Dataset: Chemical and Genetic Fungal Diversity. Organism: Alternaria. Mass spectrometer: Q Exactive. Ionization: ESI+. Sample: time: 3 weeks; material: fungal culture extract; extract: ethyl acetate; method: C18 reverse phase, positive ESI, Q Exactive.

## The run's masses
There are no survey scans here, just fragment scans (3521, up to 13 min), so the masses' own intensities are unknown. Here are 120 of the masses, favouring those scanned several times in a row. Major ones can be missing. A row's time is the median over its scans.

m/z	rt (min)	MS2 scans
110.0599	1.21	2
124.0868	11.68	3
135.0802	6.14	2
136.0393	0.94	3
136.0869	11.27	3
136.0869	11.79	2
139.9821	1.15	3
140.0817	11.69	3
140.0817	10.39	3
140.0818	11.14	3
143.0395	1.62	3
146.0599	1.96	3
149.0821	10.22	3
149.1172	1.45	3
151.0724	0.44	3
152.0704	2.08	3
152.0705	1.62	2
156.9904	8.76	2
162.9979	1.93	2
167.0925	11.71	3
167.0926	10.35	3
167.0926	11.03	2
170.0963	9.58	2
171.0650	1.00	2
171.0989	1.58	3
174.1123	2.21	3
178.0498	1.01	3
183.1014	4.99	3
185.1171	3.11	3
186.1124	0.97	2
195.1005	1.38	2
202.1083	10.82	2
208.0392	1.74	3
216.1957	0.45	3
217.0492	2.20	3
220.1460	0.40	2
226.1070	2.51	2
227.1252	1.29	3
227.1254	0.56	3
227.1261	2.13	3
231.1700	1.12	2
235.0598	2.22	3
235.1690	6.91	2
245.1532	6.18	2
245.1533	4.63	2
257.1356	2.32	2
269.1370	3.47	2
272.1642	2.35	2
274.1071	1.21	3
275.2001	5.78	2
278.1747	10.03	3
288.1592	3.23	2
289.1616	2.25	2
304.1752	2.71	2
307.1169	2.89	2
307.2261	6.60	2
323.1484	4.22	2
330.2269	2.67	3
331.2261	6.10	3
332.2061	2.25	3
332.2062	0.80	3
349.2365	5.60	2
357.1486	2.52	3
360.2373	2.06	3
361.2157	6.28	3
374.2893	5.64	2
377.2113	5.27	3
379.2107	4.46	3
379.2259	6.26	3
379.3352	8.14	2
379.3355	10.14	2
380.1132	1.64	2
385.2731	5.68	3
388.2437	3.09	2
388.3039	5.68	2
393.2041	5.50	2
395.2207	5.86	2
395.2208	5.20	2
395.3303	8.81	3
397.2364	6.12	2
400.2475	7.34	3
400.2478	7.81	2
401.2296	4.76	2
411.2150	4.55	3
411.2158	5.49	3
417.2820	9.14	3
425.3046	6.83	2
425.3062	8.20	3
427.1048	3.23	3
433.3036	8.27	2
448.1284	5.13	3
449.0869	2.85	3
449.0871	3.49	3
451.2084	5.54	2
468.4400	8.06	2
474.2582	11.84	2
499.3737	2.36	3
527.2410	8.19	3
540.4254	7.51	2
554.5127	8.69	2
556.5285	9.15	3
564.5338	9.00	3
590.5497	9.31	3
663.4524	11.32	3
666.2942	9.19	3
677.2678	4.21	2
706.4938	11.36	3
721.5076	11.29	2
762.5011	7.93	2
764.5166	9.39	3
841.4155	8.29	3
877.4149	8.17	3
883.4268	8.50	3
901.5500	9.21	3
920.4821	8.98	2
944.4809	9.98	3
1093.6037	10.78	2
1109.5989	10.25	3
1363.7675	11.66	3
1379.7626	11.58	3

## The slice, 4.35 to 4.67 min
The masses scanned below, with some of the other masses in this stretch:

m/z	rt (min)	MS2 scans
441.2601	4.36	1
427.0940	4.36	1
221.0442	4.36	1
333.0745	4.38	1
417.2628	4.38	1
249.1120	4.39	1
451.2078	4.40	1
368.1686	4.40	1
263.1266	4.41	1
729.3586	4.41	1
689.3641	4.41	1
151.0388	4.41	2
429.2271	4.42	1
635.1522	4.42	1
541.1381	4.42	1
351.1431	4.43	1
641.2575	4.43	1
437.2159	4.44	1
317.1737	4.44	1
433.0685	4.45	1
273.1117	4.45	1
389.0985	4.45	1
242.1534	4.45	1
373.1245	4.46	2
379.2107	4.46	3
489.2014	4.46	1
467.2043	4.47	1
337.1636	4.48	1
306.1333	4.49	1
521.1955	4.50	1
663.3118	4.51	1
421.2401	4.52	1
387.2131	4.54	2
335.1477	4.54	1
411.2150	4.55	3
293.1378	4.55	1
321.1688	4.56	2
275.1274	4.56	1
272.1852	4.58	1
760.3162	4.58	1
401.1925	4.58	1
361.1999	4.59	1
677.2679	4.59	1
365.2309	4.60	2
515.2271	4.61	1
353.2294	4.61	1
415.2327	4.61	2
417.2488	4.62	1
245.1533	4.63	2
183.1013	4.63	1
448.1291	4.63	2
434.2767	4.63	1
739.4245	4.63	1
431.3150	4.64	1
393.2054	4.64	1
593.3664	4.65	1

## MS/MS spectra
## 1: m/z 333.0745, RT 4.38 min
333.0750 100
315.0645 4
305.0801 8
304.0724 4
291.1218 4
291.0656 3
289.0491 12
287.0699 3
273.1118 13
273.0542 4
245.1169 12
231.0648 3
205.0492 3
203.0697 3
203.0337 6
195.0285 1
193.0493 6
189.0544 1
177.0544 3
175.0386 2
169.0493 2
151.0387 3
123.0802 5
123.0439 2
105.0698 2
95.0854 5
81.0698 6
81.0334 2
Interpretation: The ion is C20H13O5+.

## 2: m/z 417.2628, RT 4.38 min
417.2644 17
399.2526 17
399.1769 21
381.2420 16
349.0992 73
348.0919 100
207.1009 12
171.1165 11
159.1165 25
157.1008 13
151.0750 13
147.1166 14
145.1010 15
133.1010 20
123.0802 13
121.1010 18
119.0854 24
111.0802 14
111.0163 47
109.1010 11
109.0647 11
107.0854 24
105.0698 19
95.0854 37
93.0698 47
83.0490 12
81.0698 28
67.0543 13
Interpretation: Likely formula C25H36O5 ([M+H]+, ion C25H37O5+). Estimated probability 0.73.
Fragment ions: 417.2644: precursor; 399.2526: C25H35O4+ (H2O lost); 381.2420: C25H33O3+ (2 H2O lost); 207.1009: C12H15O3+; 171.1165: C13H15+; 159.1165: C12H15+; 157.1008: C12H13+; 151.0750: C9H11O2+; 147.1166: C11H15+; 145.1010: C11H13+; 133.1010: C10H13+; 123.0802: C8H11O+; 121.1010: C9H13+; 119.0854: C9H11+; 111.0802: C7H11O+; 109.1010: C8H13+; 109.0647: C7H9O+; 107.0854: C8H11+; 105.0698: C8H9+; 95.0854: C7H11+; 93.0698: C7H9+; 83.0490: C5H7O+; 81.0698: C6H9+; 67.0543: C5H7+

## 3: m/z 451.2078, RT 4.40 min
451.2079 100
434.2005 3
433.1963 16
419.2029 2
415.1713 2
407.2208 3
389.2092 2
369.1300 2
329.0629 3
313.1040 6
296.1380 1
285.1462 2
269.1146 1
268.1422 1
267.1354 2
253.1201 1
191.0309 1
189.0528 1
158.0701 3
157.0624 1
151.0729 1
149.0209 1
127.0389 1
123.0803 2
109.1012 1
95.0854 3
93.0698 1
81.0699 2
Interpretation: Ion formula probably C25H32NaO6+.

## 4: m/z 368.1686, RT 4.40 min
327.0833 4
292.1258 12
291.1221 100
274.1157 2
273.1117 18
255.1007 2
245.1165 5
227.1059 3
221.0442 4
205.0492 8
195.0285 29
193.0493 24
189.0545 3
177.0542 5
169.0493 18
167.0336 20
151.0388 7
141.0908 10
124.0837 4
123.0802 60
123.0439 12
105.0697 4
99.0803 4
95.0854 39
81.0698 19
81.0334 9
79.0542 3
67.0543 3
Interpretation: Likely formula C18H22O7 ([M+NH4]+, ion C18H26NO7+). Estimated probability 1.00.
Fragment ions: 291.1221: C16H19O5+ (C2H7NO2 lost); 273.1117: C16H17O4+; 245.1165: C15H17O3+; 205.0492: C11H9O4+; 195.0285: C9H7O5+; 193.0493: C10H9O4+; 177.0542: C10H9O3+; 169.0493: C8H9O4+; 167.0336: C8H7O4+; 151.0388: C8H7O3+; 141.0908: C8H13O2+; 123.0802: C8H11O+; 123.0439: C7H7O2+; 99.0803: C6H11O+; 95.0854: C7H11+; 81.0698: C6H9+; 81.0334: C5H5O+
Chance of each structure for C18H22O7 [M+NH4]+: CC(=O)OC1CCCC(C)OC(=O)Cc2cc(O)cc(O)c2C(=O)C1 (in silico): 0.15; Alterchromanone A, CC(=O)OC(C)CCCC1CC(=O)c2c(CC(=O)O)cc(O)cc2O1: 0.06; none of these: 0.79

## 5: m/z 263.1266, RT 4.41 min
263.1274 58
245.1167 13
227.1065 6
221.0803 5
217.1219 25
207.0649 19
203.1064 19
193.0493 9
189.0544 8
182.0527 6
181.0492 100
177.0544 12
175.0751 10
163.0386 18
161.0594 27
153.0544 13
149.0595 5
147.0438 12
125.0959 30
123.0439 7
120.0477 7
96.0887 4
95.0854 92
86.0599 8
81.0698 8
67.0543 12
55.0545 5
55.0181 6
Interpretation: Ion formula probably C15H19O4+. A better scan would help confirm this. Estimated probability 0.78.
Fragment ions: 263.1274: precursor; 245.1167: C15H17O3+ (H2O lost); 227.1065: C15H15O2+ (2 H2O lost); 221.0803: C12H13O4+ (C3H6 lost); 217.1219: C14H17O2+ (CH2O2 lost); 207.0649: C11H11O4+ (C4H8 lost); 203.1064: C13H15O2+ (C2H4O2 lost); 193.0493: C10H9O4+ (C5H10 lost); 189.0544: C11H9O3+ (C4H10O lost); 181.0492: C9H9O4+ (C6H10 lost); 177.0544: C10H9O3+ (C5H10O lost); 175.0751: C11H11O2+ (C4H8O2 lost); 163.0386: C9H7O3+; 161.0594: C10H9O2+; 153.0544: C8H9O3+; 149.0595: C9H9O2+; 147.0438: C9H7O2+; 125.0959: C8H13O+; 123.0439: C7H7O2+; 95.0854: C7H11+; 81.0698: C6H9+; 67.0543: C5H7+; 55.0545: C4H7+; 55.0181: C3H3O+

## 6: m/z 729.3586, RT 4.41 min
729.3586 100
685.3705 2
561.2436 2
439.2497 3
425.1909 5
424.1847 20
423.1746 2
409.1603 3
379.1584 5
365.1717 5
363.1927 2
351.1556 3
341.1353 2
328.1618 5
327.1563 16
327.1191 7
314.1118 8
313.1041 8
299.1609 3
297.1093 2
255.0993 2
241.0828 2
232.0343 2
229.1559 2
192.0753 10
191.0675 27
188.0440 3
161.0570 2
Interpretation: Formula candidates: C39H57N2O7S2+ 0.18. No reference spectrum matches.

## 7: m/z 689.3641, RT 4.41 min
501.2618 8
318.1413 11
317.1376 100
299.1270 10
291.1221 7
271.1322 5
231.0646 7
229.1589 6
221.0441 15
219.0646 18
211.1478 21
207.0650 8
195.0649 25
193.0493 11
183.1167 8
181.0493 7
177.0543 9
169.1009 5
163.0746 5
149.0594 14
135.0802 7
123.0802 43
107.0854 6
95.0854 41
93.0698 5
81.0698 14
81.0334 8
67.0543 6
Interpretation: By mass alone: 169.1009 C13H13+, 135.0802 C9H11O+, 123.0802 C8H11O+, 107.0854 C8H11+, 95.0854 C7H11+, 93.0698 C7H9+, 81.0698 C6H9+, 81.0334 C5H5O+, 67.0543 C5H7+. Formula candidates: C36H53N2O11+ 0.13; C39H54NaO9+ 0.13. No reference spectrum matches.

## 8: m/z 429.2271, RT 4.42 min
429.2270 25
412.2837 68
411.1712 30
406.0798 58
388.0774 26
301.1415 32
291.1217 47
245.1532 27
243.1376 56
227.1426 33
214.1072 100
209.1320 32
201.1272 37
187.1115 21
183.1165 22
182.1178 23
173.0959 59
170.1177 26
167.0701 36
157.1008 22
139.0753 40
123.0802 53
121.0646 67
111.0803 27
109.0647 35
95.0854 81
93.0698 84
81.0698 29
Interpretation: Likely formula C25H32O6 ([M+H]+, ion C25H33O6+). Estimated probability 0.78.
Fragment ions: 429.2270: precursor; 291.1217: C16H19O5+; 245.1532: C16H21O2+; 243.1376: C16H19O2+; 227.1426: C16H19O+; 209.1320: C16H17+; 201.1272: C14H17O+; 187.1115: C13H15O+; 183.1165: C14H15+; 173.0959: C12H13O+; 167.0701: C9H11O3+; 157.1008: C12H13+; 139.0753: C8H11O2+; 123.0802: C8H11O+; 121.0646: C8H9O+; 111.0803: C7H11O+; 109.0647: C7H9O+; 95.0854: C7H11+; 93.0698: C7H9+; 81.0698: C6H9+

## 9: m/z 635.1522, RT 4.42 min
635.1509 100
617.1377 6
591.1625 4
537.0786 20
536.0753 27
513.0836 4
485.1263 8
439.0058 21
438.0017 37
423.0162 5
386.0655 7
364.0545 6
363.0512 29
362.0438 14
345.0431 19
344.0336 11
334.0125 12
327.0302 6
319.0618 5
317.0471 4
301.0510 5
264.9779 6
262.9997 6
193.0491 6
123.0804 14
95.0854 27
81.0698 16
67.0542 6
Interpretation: Losses from the precursor: CO2 to 591.1625. By mass alone: 123.0804 C8H11O+, 95.0854 C7H11+, 81.0698 C6H9+, 67.0542 C5H7+. No confident formula. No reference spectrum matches.

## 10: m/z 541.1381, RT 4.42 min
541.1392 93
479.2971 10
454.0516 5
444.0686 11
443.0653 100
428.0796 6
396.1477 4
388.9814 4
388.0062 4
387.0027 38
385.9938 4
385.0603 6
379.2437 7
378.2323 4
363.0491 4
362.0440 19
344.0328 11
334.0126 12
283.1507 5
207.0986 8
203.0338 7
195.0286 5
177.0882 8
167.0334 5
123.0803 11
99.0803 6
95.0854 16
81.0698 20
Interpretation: By mass alone: 123.0803 C8H11O+, 99.0803 C6H11O+, 95.0854 C7H11+, 81.0698 C6H9+. Formula candidates: C19H26N4NaO13+ 0.10. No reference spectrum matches.

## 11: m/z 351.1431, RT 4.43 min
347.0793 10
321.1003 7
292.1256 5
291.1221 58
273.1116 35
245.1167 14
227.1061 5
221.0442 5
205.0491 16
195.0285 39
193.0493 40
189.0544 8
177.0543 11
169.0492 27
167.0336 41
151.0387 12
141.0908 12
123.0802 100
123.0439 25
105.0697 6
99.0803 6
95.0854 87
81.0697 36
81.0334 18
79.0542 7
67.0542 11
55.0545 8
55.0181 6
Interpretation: Comes out with scan 4, and together they fit one molecule, C18H22O7, as [M+NH4]+ there and [M+H]+ here. The ion is then C18H23O7+.
Fragment ions: 291.1221: C16H19O5+ (C2H4O2 lost); 273.1116: C16H17O4+ (C2H6O3 lost); 245.1167: C15H17O3+; 227.1061: C15H15O2+; 221.0442: C11H9O5+; 205.0491: C11H9O4+; 195.0285: C9H7O5+; 193.0493: C10H9O4+; 189.0544: C11H9O3+; 177.0543: C10H9O3+; 169.0492: C8H9O4+; 167.0336: C8H7O4+; 151.0387: C8H7O3+; 141.0908: C8H13O2+; 123.0802: C8H11O+; 123.0439: C7H7O2+; 105.0697: C8H9+; 99.0803: C6H11O+; 95.0854: C7H11+; 81.0697: C6H9+; 81.0334: C5H5O+; 79.0542: C6H7+; 67.0542: C5H7+; 55.0545: C4H7+; 55.0181: C3H3O+
Chance of each structure for C18H22O7 [M+H]+: Alterchromanone A, CC(=O)OC(C)CCCC1CC(=O)c2c(CC(=O)O)cc(O)cc2O1: 0.10; CC(=O)OC1CCCC(C)OC(=O)Cc2cc(O)cc(O)c2C(=O)C1 (in silico): 0.08; none of these: 0.82

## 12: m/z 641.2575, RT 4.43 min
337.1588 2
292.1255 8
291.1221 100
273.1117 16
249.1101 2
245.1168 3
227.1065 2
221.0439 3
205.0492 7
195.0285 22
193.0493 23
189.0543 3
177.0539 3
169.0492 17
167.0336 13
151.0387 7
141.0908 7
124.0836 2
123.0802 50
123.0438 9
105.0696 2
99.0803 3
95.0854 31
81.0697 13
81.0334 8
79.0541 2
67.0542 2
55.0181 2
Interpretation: Ion formula probably C34H41O12+. This ion alone may not settle the call. Estimated probability 0.56.
Fragment ions: 291.1221: C16H19O5+; 273.1117: C16H17O4+; 205.0492: C11H9O4+; 195.0285: C9H7O5+; 193.0493: C10H9O4+; 169.0492: C8H9O4+; 167.0336: C8H7O4+; 151.0387: C8H7O3+; 141.0908: C8H13O2+; 123.0802: C8H11O+; 123.0438: C7H7O2+; 95.0854: C7H11+; 81.0697: C6H9+; 81.0334: C5H5O+

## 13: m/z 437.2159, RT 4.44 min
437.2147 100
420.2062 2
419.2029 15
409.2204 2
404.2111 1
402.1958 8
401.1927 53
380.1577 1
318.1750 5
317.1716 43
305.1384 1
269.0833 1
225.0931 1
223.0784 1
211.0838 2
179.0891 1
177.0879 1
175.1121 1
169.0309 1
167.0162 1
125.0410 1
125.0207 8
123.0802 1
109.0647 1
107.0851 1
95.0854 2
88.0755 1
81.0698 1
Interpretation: Ion formula probably C22H30N4NaO4+. This ion alone may not settle the call.

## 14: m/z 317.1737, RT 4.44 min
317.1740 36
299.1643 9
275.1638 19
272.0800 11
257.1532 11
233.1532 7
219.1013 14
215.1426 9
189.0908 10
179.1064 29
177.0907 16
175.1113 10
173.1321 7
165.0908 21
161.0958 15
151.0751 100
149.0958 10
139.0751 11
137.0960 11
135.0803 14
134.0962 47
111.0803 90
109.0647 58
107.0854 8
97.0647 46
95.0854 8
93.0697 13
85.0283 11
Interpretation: Ion formula probably C19H25O4+. Estimated probability 0.76.
Fragment ions: 317.1740: precursor; 299.1643: C19H23O3+ (H2O lost); 275.1638: C17H23O3+ (C2H2O lost); 257.1532: C17H21O2+ (C2H4O2 lost); 233.1532: C15H21O2+ (C4H4O2 lost); 219.1013: C13H15O3+ (C6H10O lost); 215.1426: C15H19O+; 189.0908: C12H13O2+; 179.1064: C11H15O2+; 177.0907: C11H13O2+; 175.1113: C12H15O+; 173.1321: C13H17+; 165.0908: C10H13O2+; 161.0958: C11H13O+; 151.0751: C9H11O2+; 149.0958: C10H13O+; 139.0751: C8H11O2+; 137.0960: C9H13O+; 135.0803: C9H11O+; 111.0803: C7H11O+; 109.0647: C7H9O+; 107.0854: C8H11+; 97.0647: C6H9O+; 95.0854: C7H11+; 93.0697: C7H9+; 85.0283: C4H5O2+

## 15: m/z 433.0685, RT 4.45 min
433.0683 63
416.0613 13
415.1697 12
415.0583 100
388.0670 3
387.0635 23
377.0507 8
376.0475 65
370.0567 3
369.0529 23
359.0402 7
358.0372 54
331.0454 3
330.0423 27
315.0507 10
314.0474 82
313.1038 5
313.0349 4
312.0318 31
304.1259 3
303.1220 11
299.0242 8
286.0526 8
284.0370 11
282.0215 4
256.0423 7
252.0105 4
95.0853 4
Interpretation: Reads as iron adduct ion (FeC18H21N2O7+). Estimated probability 0.57.

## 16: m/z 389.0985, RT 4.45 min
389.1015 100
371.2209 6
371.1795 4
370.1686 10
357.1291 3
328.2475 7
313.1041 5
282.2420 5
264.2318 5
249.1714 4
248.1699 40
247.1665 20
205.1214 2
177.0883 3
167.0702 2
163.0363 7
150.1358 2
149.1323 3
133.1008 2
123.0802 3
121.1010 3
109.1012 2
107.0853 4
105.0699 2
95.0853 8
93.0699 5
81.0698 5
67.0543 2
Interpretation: Elutes with scan 4, and the two masses fit one molecule, C18H22O7, as [M+NH4]+ there and [M+K]+ here. So this ion is probably C18H22KO7+.

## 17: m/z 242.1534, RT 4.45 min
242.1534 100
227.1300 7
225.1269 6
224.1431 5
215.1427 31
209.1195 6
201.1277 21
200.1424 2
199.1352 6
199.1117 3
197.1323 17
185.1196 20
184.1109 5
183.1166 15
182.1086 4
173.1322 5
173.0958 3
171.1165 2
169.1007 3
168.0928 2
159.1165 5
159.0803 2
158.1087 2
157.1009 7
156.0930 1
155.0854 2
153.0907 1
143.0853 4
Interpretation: The ion is C16H20NO+. Estimated probability 0.98.
Fragment ions: 242.1534: precursor; 227.1300: C15H17NO+•; 225.1269: C16H17O+ (NH3 lost); 224.1431: C16H18N+ (H2O lost); 215.1427: C15H19O+ (HCN lost); 209.1195: C15H15N+•; 201.1277: C14H17O+ (C2H3N lost); 200.1424: C14H18N+ (C2H2O lost); 199.1352: C14H17N+•; 199.1117: C14H15O+ (C2H5N lost); 197.1323: C15H17+ (CH3NO lost); 185.1196: C13H15N+•; 184.1109: C13H14N+ (C3H6O lost); 183.1166: C14H15+ (C2H5NO lost); 182.1086: C14H14+•; 173.1322: C13H17+ (C3H3NO lost); 173.0958: C12H13O+ (C4H7N lost); 171.1165: C13H15+ (C3H5NO lost); 169.1007: C13H13+ (C3H7NO lost); 159.1165: C12H15+ (C4H5NO lost); 159.0803: C11H11O+ (C5H9N lost); 157.1009: C12H13+ (C4H7NO lost); 155.0854: C12H11+ (C4H9NO lost); 143.0853: C11H11+ (C5H9NO lost)

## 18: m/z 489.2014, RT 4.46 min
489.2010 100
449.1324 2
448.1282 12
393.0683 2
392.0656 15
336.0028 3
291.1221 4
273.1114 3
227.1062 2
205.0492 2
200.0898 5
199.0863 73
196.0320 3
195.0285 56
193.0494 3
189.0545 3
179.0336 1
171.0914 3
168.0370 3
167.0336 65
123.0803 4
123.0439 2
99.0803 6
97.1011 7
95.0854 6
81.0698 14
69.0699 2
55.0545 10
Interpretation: Formula candidates: C28H29N2O6+ 0.58. If right, neutral C28H28N2O6, [M+H]+. Assuming C28H29N2O6+: peaks explained: 291.1221 C16H19O5+, 273.1114 C16H17O4+, 199.0863 C12H11N2O+, 195.0285 C9H7O5+, 193.0494 C10H9O4+, 189.0545 C11H9O3+, 171.0914 C11H11N2+, 167.0336 C8H7O4+, 123.0803 C8H11O+, 99.0803 C6H11O+, 97.1011 C7H13+, 95.0854 C7H11+, 81.0698 C6H9+, 55.0545 C4H7+. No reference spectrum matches.

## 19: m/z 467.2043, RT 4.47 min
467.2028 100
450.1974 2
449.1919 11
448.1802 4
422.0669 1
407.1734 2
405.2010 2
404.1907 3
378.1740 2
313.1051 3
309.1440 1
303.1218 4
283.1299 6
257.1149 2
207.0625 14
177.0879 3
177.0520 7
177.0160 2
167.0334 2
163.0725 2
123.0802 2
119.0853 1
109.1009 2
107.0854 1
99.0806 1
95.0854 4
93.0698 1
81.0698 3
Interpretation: The ion is C22H32ClN4O5+. A better scan would help confirm this.

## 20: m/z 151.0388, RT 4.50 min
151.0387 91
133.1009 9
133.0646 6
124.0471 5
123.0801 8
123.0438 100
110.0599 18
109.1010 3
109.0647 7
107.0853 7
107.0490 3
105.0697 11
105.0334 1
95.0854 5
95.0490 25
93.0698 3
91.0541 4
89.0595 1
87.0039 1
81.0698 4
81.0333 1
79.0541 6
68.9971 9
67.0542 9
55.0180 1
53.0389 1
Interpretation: The ion is C8H7O3+. Estimated probability 1.00.
Fragment ions: 151.0387: precursor; 123.0438: C7H7O2+ (CO lost); 95.0490: C6H7O+ (C2O2 lost); 79.0541: C6H7+ (C2O3 lost); 68.9971: C3HO2+ (C5H6O lost); 67.0542: C5H7+ (C3O3 lost)

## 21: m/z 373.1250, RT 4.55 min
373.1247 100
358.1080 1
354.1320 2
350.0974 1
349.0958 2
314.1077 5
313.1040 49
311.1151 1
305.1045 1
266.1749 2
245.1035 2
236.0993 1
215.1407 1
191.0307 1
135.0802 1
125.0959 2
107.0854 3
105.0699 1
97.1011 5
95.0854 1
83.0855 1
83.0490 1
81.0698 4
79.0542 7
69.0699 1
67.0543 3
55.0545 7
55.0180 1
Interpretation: Appears at about the same time as scan 4, and together they fit one molecule, C18H22O7, as [M+NH4]+ there and [M+Na]+ here. The ion is then C18H22NaO7+.
Fragment ions: 373.1247: precursor; 313.1040: C16H18NaO5+ (C2H4O2 lost); 125.0959: C8H13O+; 107.0854: C8H11+; 97.1011: C7H13+; 81.0698: C6H9+; 79.0542: C6H7+; 67.0543: C5H7+; 55.0545: C4H7+
Chance of each structure for C18H22O7 [M+Na]+: Alterchromanone A, CC(=O)OC(C)CCCC1CC(=O)c2c(CC(=O)O)cc(O)cc2O1: 0.09; CC(=O)OC1CCCC(C)OC(=O)Cc2cc(O)cc(O)c2C(=O)C1 (in silico): 0.04; none of these: 0.87

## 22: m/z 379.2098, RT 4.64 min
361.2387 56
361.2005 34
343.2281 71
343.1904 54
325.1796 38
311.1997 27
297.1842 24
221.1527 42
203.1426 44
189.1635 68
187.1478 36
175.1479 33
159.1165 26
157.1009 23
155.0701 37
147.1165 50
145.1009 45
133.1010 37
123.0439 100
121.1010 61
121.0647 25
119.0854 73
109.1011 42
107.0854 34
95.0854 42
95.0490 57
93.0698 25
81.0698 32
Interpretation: Likely formula C21H30O6 ([M+H]+, ion C21H31O6+). Estimated probability 0.74.
Fragment ions: 361.2005: C21H29O5+ (H2O lost); 343.1904: C21H27O4+ (2 H2O lost); 325.1796: C21H25O3+ (3 H2O lost); 297.1842: C20H25O2+; 221.1527: C14H21O2+; 203.1426: C14H19O+; 189.1635: C14H21+; 187.1478: C14H19+; 175.1479: C13H19+; 159.1165: C12H15+; 157.1009: C12H13+; 155.0701: C8H11O3+; 147.1165: C11H15+; 145.1009: C11H13+; 133.1010: C10H13+; 123.0439: C7H7O2+; 121.1010: C9H13+; 121.0647: C8H9O+; 119.0854: C9H11+; 109.1011: C8H13+; 107.0854: C8H11+; 95.0854: C7H11+; 95.0490: C6H7O+; 93.0698: C7H9+; 81.0698: C6H9+

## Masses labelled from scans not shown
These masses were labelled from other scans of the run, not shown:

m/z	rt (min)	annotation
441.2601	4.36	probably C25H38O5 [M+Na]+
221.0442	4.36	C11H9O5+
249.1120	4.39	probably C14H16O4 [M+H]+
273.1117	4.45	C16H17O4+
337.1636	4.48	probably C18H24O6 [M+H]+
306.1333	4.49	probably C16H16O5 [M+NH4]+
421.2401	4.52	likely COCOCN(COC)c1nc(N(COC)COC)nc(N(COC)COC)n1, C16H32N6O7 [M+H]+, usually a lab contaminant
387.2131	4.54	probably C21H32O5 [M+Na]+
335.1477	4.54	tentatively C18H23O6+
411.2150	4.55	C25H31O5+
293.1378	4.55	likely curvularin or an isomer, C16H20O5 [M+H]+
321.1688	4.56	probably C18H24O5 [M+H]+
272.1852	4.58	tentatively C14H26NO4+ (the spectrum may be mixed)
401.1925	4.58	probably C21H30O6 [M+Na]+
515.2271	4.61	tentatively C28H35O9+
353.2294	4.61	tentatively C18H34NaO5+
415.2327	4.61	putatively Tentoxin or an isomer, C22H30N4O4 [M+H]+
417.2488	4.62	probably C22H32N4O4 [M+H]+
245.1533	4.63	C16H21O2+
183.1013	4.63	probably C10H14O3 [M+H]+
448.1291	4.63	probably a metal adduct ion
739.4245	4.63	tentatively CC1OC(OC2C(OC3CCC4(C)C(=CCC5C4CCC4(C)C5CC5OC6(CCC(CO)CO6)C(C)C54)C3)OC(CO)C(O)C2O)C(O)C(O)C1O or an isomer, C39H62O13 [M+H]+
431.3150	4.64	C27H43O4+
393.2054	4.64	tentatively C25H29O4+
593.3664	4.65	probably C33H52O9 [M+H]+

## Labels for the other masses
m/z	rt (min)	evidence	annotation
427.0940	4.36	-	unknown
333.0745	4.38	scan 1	probably C20H13O5+
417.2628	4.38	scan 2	probably C25H36O5 [M+H]+
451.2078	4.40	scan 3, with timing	probably [M+Na]+ of the molecule that gives 429.2271 (C25H32O6)
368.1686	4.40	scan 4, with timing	probably [M+NH4]+ of the molecule that gives 351.1431 (C18H22O7)
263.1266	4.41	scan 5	tentatively C15H19O4+
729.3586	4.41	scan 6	unknown
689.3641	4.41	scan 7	unknown
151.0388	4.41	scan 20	C8H7O3+
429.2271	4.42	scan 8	probably C25H32O6 [M+H]+
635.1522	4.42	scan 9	unknown
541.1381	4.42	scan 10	unknown
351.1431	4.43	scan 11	probably C18H22O7 [M+H]+
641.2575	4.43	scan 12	tentatively C34H41O12+
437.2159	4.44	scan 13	tentatively C22H30N4NaO4+
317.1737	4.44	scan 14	tentatively C19H25O4+
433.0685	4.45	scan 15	probably an iron adduct ion
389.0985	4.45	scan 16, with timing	probably [M+K]+ of the molecule that gives 351.1431 (C18H22O7)
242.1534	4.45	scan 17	C16H20NO+
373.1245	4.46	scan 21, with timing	probably [M+Na]+ of the molecule that gives 351.1431 (C18H22O7)
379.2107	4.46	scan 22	probably C21H30O6 [M+H]+
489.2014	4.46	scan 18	unknown
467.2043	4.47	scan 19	probably C22H32ClN4O5+
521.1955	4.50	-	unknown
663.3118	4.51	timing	probably [2M+Na]+ of the molecule that gives 321.1688 (C18H24O5)
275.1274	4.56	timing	probably [M+H-H2O]+ of the molecule that gives 293.1378 (likely curvularin or an isomer)
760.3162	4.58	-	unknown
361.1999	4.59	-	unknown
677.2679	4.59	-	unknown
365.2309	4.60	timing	probably [M+H]+ of the molecule that gives 387.2131 (C21H32O5)
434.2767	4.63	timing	probably [M+NH4]+ of the molecule that gives 417.2488 (C22H32N4O4)

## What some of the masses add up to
- At 4.42 min, 2 masses probably come from one molecule, C25H32O6: 429.2271 [M+H]+ and 451.2078 [M+Na]+.
- At 4.43 min, 4 masses probably come from one molecule, C18H22O7: 351.1431 [M+H]+, 373.1245 [M+Na]+, 368.1686 [M+NH4]+ and 389.0985 [M+K]+.
- At 4.54 min, 2 masses probably come from one molecule, C21H32O5: 387.2131 [M+Na]+ and 365.2309 [M+H]+.
- At 4.55 min, 2 masses probably come from one molecule, likely curvularin or an isomer (C16H20O5): 293.1378 [M+H]+ and 275.1274 [M+H-H2O]+.
- At 4.56 min, 2 masses probably come from one molecule, C18H24O5: 321.1688 [M+H]+ and 663.3118 [2M+Na]+.
- At 4.62 min, 2 masses probably come from one molecule, C22H32N4O4: 417.2488 [M+H]+ and 434.2767 [M+NH4]+.